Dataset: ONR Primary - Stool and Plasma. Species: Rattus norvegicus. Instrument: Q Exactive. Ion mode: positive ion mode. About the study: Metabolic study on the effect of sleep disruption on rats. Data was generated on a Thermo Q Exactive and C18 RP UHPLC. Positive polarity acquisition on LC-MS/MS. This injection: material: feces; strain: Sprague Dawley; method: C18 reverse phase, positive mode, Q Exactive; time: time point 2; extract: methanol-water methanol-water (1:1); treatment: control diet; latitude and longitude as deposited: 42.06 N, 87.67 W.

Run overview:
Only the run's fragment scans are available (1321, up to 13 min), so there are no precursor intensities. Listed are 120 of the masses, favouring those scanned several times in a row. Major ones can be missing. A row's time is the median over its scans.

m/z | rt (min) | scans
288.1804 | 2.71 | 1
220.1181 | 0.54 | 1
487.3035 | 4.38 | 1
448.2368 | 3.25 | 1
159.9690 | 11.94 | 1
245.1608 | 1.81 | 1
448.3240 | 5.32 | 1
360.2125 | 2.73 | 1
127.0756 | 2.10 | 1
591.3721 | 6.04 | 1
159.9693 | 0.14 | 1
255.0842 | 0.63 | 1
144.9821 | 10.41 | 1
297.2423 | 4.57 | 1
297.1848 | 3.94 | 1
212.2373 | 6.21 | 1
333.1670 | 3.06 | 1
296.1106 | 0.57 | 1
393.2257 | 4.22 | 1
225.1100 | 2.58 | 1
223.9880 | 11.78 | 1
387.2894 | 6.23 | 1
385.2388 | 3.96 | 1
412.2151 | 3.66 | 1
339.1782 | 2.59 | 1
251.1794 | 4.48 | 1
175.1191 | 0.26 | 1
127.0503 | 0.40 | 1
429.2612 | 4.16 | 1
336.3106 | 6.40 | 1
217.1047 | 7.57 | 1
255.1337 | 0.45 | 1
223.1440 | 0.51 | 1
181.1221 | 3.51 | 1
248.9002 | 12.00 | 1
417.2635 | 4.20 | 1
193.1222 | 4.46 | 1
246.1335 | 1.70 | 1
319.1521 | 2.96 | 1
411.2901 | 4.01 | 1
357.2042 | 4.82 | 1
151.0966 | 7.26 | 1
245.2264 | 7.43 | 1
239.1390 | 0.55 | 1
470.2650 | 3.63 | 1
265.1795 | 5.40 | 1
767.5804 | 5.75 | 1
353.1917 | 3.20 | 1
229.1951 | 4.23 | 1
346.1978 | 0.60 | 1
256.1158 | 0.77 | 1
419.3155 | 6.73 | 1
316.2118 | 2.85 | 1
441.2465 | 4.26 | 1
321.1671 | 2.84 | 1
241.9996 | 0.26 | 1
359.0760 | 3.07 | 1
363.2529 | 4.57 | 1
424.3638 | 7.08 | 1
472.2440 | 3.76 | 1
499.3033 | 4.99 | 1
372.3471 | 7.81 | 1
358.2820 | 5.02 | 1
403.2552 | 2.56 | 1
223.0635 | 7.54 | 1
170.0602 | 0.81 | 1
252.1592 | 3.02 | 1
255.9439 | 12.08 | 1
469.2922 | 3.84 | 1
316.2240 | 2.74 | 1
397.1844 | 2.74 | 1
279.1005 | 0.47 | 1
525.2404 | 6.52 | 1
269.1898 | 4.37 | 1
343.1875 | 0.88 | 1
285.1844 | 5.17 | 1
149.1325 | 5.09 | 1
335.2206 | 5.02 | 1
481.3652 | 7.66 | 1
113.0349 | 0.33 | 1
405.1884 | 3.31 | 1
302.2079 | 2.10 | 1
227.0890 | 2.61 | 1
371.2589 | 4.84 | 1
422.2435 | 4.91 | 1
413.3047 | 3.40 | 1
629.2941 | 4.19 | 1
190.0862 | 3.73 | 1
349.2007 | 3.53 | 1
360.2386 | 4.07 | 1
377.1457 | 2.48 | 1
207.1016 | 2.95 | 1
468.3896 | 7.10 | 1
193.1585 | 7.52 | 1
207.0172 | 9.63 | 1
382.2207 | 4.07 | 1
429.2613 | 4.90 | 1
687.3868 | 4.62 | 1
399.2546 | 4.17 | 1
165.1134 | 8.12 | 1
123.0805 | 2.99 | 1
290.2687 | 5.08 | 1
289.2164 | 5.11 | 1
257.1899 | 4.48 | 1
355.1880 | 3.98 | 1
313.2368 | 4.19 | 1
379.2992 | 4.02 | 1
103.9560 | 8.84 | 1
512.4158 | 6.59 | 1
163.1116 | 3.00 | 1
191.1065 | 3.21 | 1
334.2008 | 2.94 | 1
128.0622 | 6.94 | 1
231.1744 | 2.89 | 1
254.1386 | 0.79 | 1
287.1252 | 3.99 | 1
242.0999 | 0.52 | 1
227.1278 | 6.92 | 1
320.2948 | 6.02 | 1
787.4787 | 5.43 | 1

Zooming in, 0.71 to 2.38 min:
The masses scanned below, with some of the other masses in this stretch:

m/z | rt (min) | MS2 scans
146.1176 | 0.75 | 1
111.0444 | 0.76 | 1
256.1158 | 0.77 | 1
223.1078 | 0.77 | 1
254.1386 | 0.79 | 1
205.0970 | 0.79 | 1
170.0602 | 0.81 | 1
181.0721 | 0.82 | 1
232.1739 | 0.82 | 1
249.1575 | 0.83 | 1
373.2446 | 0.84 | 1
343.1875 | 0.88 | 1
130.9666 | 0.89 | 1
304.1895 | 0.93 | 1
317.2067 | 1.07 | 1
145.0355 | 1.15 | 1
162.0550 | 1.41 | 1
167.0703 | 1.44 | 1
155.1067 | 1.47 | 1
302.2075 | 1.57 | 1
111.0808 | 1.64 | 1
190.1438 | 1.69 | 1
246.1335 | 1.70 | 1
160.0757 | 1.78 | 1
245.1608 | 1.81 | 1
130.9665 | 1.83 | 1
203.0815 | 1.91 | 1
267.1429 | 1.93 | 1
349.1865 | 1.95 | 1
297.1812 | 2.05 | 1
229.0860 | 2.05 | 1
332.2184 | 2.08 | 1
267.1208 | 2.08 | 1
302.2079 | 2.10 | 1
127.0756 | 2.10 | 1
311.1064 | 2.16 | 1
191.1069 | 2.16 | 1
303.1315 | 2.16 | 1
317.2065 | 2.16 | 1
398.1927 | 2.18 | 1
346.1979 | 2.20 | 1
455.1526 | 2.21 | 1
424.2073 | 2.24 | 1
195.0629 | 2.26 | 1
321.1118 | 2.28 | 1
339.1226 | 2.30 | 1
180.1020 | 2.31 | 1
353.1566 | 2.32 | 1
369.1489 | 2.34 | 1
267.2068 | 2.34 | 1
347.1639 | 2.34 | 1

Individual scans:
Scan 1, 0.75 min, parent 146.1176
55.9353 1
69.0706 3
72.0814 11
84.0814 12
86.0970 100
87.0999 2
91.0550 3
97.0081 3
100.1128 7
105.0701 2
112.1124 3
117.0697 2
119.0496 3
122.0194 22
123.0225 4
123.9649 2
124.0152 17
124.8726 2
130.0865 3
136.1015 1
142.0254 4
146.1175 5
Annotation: Composition C7H16NO2+; not identified further.
Annotated peaks:
  72.0814 = C4H10N+ loss of C3H6O2
  84.0814 = C5H10N+ loss of C2H6O2
  86.0970 = C5H12N+ loss of C2H4O2
  100.1128 = C6H14N+ loss of CH2O2
  146.1175 = C7H16NO2+ precursor

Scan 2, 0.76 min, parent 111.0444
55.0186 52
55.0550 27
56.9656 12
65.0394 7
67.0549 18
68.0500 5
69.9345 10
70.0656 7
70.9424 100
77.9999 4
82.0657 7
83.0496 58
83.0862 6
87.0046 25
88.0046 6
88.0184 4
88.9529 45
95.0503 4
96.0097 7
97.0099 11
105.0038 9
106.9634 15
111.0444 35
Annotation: C6H7O2+; most likely C6H6O2 as [M+H]+. No structure assigned.

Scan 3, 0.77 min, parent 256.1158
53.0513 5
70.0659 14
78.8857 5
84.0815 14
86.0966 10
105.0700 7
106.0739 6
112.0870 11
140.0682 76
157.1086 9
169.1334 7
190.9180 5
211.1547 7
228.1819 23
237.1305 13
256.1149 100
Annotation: By mass alone: 157.1086 C6H13N4O+, 112.0870 C5H10N3+, 105.0700 C8H9+, 86.0966 C5H12N+, 84.0815 C5H10N+.

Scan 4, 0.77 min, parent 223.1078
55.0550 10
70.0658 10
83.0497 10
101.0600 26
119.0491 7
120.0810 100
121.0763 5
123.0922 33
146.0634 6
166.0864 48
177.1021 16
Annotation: Formula C11H14N2O3, ion [M+H]+. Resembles Glycyl-L-phenylalanine (NCC(=O)NC(Cc1ccccc1)C(=O)O) but not peak for peak; possibly an isomer.
Annotated peaks:
  55.0550 = C4H7+
  70.0658 = C4H8N+
  101.0600 = C5H9O2+
  119.0491 = C8H7O+
  120.0810 = C8H10N+
  166.0864 = C9H12NO2+ loss of C2H3NO
  177.1021 = C10H13N2O+ loss of CH2O2

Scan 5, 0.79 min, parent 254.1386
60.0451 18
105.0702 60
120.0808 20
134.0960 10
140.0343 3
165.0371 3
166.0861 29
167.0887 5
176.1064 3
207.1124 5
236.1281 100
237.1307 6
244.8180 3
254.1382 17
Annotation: C13H20NO4+; most likely C13H19NO4 as [M+H]+. No structure assigned.
Annotated peaks:
  60.0451 = C2H6NO+
  105.0702 = C8H9+
  120.0808 = C8H10N+
  134.0960 = C9H12N+
  166.0861 = C9H12NO2+ loss of C4H8O2
  236.1281 = C13H18NO3+ loss of H2O
  254.1382 = C13H20NO4+ precursor

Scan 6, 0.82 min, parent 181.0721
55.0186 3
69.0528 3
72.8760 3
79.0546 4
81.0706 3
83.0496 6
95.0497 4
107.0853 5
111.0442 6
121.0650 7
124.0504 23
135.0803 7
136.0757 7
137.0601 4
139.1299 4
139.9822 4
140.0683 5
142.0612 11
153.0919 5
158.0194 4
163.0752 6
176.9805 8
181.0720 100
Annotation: C7H9N4O2+; most likely C7H8N4O2 as [M+H]+. No structure assigned.
Ranked candidates for C7H8N4O2 [M+H]+:
  Theophylline, Cn1c(=O)c2[nH]cnc2n(C)c1=O: 33%
  Cn1c2ncnc-2c(O)n(C)c1=O: 11%
  3,7-dimethyl-9H-purine-6,8-dione, Cn1cnc(=O)c2c1[nH]c(=O)n2C: 7%
  not listed: 49%
Annotated peaks:
  55.0186 = C3H3O+
  83.0496 = C5H7O+ loss of C2H2N4O
  124.0504 = C5H6N3O+ loss of C2H3NO
  136.0757 = C6H8N4+•
  142.0612 = C5H8N3O2+ loss of C2HN
  181.0720 = C7H9N4O2+ precursor

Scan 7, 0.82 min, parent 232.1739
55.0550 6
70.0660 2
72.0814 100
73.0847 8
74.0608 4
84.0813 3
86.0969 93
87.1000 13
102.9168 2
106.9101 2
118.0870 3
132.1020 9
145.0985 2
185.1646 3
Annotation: Tentatively ValylIsoleucine, CCC(C)C(NC(=O)C(N)C(C)C)C(=O)O or a related isomer (C11H22N2O3, [M+H]+). What was isolated is the M+1 isotope of that ion.

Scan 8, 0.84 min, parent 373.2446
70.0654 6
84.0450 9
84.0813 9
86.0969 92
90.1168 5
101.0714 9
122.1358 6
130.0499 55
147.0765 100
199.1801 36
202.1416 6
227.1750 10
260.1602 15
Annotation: C17H33N4O5+; most likely C17H32N4O5 as [M+H]+. No structure assigned. Likely class: Polypeptides.
Ranked candidates for C17H32N4O5 [M+H]+:
  Leu-Leu-Gln, CC(C)CC(N)C(=O)NC(CC(C)C)C(=O)NC(CCC(N)=O)C(=O)O: 12%
  Ile-Ile-Gln, CCC(C)C(N)C(=O)NC(C(=O)NC(CCC(N)=O)C(=O)O)C(C)CC: 9%
  Leu-Ile-Gln, CCC(C)C(NC(=O)C(N)CC(C)C)C(=O)NC(CCC(N)=O)C(=O)O: 8%
  Ile-Leu-Gln, CCC(C)C(N)C(=O)NC(CC(C)C)C(=O)NC(CCC(N)=O)C(=O)O: 7%
  not listed: 64%
Annotated peaks:
  70.0654 = C4H8N+
  84.0450 = C4H6NO+
  84.0813 = C5H10N+
  86.0969 = C5H12N+
  101.0714 = C4H9N2O+
  130.0499 = C5H8NO3+
  147.0765 = C5H11N2O3+
  199.1801 = C11H23N2O+
  227.1750 = C12H23N2O2+
  260.1602 = C11H22N3O4+

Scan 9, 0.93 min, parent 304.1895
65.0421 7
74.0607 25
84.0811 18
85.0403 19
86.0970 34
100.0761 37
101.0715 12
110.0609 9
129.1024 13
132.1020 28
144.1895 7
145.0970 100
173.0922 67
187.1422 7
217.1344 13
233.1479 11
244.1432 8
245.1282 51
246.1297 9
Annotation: By mass alone: 132.1020 C6H14NO2+, 129.1024 C6H13N2O+, 101.0715 C4H9N2O+, 100.0761 C5H10NO+, 86.0970 C5H12N+, 85.0403 C3H5N2O+, 84.0811 C5H10N+, 74.0607 C3H8NO+.

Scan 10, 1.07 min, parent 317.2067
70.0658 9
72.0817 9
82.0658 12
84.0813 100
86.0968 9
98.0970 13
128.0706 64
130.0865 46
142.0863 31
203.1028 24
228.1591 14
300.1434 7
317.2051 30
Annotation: C15H29N2O5+; most likely C15H28N2O5 as [M+H]+. No structure assigned. Likely class: Carboxylic acids and derivatives.
Annotated peaks:
  70.0658 = C4H8N+
  72.0817 = C4H10N+
  82.0658 = C5H8N+
  84.0813 = C5H10N+
  86.0968 = C5H12N+
  98.0970 = C6H12N+
  128.0706 = C6H10NO2+
  130.0865 = C6H12NO2+
  142.0863 = C7H12NO2+
  203.1028 = C8H15N2O4+
  228.1591 = C12H22NO3+ loss of C3H7NO2
  317.2051 = C15H29N2O5+ precursor

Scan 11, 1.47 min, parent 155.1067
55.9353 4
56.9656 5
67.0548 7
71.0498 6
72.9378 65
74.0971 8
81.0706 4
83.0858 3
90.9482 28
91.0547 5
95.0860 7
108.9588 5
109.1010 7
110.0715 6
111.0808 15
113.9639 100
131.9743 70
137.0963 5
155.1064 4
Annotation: C9H15O2+; most likely C9H14O2 as [M+H]+. No structure assigned. Some main peaks are unassigned, so the spectrum may be mixed.

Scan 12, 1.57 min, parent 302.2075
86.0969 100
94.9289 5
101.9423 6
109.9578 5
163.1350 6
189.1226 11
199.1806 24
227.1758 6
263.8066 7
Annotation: C14H28N3O4+; most likely C14H27N3O4 as [M+H]+. No structure assigned. The call may need more than this one scan.
Ranked candidates for C14H27N3O4 [M+H]+:
  Ala-Ile-Val, CCC(C)C(NC(=O)C(C)N)C(=O)NC(C(=O)O)C(C)C: 8%
  Ala-Leu-Val, CC(C)CC(NC(=O)C(C)N)C(=O)NC(C(=O)O)C(C)C: 4%
  not listed: 88%
Annotated peaks:
  86.0969 = C5H12N+
  199.1806 = C11H23N2O+
  227.1758 = C12H23N2O2+ loss of C2H5NO2

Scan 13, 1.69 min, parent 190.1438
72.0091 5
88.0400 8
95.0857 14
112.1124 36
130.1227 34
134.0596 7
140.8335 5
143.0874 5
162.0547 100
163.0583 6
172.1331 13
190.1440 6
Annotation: Tentative composition C9H20NO3+. Another ion of the same compound would help confirm this. Some main peaks are unassigned, so the spectrum may be mixed.

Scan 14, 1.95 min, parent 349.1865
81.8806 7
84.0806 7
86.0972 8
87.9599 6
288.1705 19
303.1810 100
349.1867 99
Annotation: Neutral losses: CH2O2 to 303.1810. By mass alone: 84.0806 C5H10N+. Ranked ion formulas (unconfirmed): C16H29O8+ 0.08.

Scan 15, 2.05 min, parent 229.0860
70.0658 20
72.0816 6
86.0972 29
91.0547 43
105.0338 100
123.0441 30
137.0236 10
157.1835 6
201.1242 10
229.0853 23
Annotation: By mass alone: 123.0441 C7H7O2+, 91.0547 C7H7+.

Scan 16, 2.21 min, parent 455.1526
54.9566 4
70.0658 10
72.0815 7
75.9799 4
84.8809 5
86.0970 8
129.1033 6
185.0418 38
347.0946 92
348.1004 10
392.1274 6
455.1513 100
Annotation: By mass alone: 86.0970 C5H12N+, 70.0658 C4H8N+.

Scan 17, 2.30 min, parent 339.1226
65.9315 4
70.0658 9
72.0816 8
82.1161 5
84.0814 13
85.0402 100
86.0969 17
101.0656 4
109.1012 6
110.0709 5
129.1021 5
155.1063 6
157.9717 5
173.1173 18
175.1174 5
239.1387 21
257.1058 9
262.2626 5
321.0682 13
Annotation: By mass alone: 173.1173 C9H17O3+, 109.1012 C8H13+, 86.0969 C5H12N+, 85.0402 C3H5N2O+, 84.0814 C5H10N+.

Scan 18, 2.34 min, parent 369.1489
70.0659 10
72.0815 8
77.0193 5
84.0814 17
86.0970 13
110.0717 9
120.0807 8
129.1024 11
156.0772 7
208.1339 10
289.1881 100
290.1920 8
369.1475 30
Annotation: By mass alone: 156.0772 C6H10N3O2+, 129.1024 C6H13N2O+, 120.0807 C8H10N+, 110.0717 C5H8N3+, 86.0970 C5H12N+, 84.0814 C5H10N+.

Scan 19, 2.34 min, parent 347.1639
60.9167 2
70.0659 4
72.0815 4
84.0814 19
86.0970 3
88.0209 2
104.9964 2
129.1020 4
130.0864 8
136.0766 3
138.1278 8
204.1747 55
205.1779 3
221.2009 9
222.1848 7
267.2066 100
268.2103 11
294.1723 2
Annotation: By mass alone: 138.1278 C9H16N+, 130.0864 C6H12NO2+, 84.0814 C5H10N+. Ranked ion formulas (unconfirmed): C15H27N2O5S+ 0.13.

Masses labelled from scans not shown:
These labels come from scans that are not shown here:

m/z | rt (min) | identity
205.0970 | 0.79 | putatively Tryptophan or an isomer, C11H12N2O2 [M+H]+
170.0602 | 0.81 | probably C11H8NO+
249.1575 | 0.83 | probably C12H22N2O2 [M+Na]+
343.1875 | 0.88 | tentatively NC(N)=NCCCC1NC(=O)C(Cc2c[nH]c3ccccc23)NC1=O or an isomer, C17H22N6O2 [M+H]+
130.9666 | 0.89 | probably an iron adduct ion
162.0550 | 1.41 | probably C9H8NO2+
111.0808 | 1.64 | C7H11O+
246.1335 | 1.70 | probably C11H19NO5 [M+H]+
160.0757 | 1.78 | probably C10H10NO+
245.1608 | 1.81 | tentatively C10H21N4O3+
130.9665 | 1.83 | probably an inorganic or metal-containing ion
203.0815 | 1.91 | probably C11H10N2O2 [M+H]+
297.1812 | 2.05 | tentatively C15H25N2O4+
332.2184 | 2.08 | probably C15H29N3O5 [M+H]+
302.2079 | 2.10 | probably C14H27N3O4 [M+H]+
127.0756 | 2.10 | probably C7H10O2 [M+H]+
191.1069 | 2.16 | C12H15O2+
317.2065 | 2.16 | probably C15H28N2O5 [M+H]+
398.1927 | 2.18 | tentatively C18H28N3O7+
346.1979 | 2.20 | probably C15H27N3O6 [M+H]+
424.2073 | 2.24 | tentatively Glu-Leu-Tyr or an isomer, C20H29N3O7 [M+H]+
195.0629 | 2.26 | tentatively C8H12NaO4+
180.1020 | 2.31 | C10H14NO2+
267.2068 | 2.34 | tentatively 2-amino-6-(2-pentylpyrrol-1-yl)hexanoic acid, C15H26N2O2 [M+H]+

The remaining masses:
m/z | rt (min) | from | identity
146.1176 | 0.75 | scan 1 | C7H16NO2+
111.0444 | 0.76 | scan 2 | probably C6H6O2 [M+H]+
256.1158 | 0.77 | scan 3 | no label
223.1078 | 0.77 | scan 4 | tentatively Glycyl-L-phenylalanine or an isomer, C11H14N2O3 [M+H]+
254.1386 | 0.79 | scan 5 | probably C13H19NO4 [M+H]+
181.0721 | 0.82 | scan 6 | probably C7H8N4O2 [M+H]+
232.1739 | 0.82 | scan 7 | perhaps an isotope peak of C11H23N2O3+
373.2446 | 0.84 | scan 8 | probably C17H32N4O5 [M+H]+
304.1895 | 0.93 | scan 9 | no label
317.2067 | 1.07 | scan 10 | probably C15H28N2O5 [M+H]+
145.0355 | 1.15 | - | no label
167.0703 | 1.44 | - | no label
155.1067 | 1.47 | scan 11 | probably C9H14O2 [M+H]+ (the spectrum may be mixed)
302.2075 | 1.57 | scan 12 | probably C14H27N3O4 [M+H]+
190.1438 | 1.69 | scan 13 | tentatively C9H20NO3+ (the spectrum may be mixed)
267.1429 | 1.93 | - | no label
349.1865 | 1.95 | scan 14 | no label
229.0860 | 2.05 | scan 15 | no label
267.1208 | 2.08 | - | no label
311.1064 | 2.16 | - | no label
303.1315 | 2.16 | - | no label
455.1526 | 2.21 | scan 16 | no label
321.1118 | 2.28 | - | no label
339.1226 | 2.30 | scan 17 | no label
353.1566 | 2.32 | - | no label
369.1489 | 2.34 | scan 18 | no label
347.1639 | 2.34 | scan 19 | no label